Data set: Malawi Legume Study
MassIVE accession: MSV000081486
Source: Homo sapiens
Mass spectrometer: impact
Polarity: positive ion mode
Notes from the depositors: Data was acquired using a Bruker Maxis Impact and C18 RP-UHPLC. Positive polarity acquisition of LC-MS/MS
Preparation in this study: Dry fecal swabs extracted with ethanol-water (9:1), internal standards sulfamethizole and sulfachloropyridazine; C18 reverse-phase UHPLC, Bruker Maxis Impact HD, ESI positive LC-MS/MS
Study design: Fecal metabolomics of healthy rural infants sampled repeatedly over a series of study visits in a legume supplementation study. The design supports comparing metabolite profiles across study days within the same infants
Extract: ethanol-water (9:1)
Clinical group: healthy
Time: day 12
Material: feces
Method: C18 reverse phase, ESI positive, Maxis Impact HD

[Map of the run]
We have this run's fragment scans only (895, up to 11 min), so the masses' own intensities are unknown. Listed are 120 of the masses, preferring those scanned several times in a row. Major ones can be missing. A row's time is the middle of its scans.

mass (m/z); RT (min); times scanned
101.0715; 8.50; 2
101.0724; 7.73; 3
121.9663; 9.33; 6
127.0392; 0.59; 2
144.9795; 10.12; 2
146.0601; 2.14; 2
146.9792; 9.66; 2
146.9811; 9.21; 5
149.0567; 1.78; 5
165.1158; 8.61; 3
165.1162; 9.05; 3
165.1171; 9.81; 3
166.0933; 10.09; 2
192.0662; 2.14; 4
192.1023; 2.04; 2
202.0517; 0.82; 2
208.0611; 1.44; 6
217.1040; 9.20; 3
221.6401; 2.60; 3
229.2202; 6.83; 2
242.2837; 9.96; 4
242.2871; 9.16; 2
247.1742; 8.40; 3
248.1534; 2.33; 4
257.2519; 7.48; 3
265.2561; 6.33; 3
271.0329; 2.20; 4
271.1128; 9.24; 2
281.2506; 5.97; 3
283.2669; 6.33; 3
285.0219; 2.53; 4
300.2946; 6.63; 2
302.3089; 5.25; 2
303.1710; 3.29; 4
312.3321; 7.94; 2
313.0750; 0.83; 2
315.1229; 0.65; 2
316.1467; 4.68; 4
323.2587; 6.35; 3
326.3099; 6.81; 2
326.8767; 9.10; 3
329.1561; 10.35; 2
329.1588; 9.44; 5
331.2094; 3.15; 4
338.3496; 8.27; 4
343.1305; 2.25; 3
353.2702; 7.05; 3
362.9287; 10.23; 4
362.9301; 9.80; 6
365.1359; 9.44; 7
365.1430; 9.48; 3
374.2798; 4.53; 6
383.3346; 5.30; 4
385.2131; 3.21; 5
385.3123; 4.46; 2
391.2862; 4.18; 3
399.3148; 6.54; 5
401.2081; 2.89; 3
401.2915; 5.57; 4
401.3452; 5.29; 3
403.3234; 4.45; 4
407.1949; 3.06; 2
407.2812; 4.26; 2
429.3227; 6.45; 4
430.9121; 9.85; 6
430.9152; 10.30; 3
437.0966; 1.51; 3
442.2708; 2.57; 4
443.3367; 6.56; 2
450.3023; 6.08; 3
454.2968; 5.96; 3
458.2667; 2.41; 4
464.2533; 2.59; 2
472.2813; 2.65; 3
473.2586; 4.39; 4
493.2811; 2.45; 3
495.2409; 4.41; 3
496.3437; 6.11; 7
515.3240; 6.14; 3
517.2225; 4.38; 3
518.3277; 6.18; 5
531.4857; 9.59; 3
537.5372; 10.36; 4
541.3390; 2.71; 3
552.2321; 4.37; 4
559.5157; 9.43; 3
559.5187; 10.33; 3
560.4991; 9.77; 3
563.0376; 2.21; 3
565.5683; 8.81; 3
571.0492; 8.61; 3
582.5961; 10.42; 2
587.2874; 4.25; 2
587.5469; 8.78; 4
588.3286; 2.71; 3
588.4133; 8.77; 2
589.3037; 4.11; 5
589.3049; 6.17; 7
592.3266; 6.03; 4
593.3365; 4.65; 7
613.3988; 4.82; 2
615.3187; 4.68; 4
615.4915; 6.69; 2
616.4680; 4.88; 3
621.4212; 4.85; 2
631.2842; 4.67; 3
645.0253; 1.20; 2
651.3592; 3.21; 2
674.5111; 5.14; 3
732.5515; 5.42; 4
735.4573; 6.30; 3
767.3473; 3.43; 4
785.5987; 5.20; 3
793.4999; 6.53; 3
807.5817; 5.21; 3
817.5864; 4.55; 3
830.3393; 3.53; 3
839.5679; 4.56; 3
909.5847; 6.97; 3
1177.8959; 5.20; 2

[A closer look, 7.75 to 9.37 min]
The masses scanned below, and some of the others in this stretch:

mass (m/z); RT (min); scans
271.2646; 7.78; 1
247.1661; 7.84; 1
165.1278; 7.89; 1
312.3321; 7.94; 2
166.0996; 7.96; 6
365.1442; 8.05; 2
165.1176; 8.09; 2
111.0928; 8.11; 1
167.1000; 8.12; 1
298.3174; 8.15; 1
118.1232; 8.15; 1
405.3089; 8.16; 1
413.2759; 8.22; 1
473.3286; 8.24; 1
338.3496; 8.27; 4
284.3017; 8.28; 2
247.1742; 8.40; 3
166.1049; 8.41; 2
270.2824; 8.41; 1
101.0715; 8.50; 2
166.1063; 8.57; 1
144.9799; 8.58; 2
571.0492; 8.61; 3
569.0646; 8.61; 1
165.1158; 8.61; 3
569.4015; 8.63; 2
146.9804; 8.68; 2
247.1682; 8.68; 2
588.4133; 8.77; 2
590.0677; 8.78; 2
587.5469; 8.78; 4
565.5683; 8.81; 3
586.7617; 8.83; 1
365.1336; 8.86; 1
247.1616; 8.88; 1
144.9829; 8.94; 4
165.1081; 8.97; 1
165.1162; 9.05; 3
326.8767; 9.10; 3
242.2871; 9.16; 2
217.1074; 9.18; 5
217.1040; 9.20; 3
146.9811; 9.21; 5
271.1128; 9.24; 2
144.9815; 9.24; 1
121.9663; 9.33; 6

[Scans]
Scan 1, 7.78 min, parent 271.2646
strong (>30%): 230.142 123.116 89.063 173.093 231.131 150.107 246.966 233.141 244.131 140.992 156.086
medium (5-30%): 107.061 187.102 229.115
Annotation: Best ion formula, uncertain: C17H35O2+. A better scan would help confirm this.

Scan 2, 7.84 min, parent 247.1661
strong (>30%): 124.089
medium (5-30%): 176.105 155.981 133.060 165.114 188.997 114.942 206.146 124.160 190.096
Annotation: The ion is C12H19N6+. A better scan would help confirm this. Some main peaks are unassigned, so the spectrum may be mixed.

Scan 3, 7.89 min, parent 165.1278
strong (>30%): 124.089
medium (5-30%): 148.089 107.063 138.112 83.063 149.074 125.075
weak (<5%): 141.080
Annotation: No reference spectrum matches. Ranked ion formulas (unconfirmed): C11H17O+, score 0.58. Top candidate: [M+H]+ of C11H16O.

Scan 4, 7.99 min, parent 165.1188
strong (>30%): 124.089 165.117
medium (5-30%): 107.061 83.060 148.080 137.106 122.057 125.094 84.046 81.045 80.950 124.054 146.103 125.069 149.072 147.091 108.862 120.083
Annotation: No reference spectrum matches. No confident formula.

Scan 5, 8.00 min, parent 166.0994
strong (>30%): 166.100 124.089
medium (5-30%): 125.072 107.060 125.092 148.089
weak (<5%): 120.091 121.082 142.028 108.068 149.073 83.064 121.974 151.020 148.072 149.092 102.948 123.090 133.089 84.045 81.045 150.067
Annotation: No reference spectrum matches. Ranked ion formulas (unconfirmed): C6H17NO2P+, score 0.14. Neutral losses: C2H2O to 124.089.

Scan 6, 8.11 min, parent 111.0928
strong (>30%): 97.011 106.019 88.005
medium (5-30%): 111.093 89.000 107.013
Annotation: Best ion formula, uncertain: C6H11N2+. A better scan would help confirm this. Some main peaks are unassigned, so the spectrum may be mixed.

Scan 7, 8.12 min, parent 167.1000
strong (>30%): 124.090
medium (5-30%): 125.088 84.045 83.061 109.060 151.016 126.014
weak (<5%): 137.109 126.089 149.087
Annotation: Best ion formula, uncertain: C8H12N3O+. The selected precursor is its M+1 isotope peak.

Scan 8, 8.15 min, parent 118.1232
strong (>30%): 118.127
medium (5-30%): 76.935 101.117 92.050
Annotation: Best ion formula, uncertain: C6H16NO+.

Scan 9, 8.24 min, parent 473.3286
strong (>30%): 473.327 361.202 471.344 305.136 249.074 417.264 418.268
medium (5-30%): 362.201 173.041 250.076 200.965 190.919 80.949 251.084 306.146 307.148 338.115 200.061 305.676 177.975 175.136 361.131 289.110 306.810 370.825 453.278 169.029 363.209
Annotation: Best ion formula, uncertain: C29H45O5+.
Peak assignments: 473.327 precursor; 417.264 C25H37O5+ loss of C4H8; 361.202 C21H29O5+; 305.136 C17H21O5+; 289.110 C16H17O5+; 249.074 C13H13O5+

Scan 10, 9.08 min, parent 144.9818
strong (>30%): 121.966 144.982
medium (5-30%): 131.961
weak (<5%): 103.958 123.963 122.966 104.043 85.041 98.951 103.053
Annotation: Likely inorganic or metal-containing ion.

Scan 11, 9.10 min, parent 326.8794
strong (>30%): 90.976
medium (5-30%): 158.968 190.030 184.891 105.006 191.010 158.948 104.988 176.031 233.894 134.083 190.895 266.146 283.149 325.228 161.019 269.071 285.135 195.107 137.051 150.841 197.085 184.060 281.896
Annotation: Likely salt cluster ion: C2H4O4Cl2F3Na3K+. A better scan would help confirm this.

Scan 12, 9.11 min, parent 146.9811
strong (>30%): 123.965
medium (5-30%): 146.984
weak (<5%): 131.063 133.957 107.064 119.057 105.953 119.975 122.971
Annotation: Likely inorganic or metal-containing ion.

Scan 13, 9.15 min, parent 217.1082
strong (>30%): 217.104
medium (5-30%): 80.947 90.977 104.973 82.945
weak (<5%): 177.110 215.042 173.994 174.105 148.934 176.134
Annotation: Likely inorganic or metal-containing ion.

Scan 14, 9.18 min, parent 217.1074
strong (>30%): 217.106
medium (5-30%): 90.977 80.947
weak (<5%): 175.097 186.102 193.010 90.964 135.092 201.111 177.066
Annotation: Likely inorganic or metal-containing ion. A better scan would help confirm this.

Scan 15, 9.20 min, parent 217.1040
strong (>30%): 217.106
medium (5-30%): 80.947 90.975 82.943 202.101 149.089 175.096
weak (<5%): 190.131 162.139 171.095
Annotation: Likely inorganic or metal-containing ion. A better scan would help confirm this.

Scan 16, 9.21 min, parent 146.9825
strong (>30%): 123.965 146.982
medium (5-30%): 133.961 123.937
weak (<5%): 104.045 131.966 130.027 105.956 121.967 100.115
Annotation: Likely inorganic or metal-containing ion.

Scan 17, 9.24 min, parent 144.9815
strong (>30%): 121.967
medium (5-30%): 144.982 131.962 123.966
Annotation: Likely inorganic or metal-containing ion.

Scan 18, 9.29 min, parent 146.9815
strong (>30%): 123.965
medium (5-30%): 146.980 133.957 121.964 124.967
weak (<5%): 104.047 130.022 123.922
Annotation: Likely inorganic or metal-containing ion.

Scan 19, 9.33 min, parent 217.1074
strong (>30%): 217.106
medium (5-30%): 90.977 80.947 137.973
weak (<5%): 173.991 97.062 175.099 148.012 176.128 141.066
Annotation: Likely inorganic or metal-containing ion. A better scan would help confirm this.

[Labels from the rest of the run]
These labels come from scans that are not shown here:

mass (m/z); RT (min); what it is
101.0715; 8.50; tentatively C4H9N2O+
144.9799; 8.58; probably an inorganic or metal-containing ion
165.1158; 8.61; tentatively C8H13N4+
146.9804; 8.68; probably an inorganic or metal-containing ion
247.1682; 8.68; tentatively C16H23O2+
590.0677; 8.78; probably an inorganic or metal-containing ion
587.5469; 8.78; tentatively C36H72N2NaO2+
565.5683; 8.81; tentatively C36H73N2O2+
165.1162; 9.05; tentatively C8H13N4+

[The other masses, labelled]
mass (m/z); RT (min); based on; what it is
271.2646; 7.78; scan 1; tentatively C17H35O2+
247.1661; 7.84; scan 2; probably C12H19N6+ (the spectrum may be mixed)
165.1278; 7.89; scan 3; not assigned
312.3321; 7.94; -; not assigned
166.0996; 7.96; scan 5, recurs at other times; not assigned (perhaps background, or a peak's tail)
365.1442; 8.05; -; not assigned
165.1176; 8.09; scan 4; not assigned
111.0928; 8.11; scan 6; tentatively C6H11N2+ (the spectrum may be mixed)
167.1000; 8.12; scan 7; perhaps an isotope peak of C8H12N3O+
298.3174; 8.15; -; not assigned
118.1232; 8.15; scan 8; tentatively C6H16NO+
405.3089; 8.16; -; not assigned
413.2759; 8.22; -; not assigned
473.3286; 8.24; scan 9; tentatively C29H45O5+
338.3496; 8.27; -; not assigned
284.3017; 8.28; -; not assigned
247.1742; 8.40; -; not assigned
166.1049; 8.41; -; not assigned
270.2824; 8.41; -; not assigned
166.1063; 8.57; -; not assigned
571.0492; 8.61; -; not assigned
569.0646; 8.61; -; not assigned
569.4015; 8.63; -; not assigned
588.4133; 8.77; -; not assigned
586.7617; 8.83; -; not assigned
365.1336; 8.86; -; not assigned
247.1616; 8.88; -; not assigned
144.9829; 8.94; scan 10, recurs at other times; probably an inorganic or metal-containing ion (perhaps background, or a peak's tail)
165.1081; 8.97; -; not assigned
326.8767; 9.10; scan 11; probably a salt cluster ion
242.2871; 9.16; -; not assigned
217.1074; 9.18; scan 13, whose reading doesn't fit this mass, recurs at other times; not assigned (perhaps background, or a peak's tail)
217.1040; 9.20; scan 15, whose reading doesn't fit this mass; not assigned
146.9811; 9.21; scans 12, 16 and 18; probably an inorganic or metal-containing ion
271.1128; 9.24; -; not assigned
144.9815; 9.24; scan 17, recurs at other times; probably an inorganic or metal-containing ion (perhaps background, or a peak's tail)
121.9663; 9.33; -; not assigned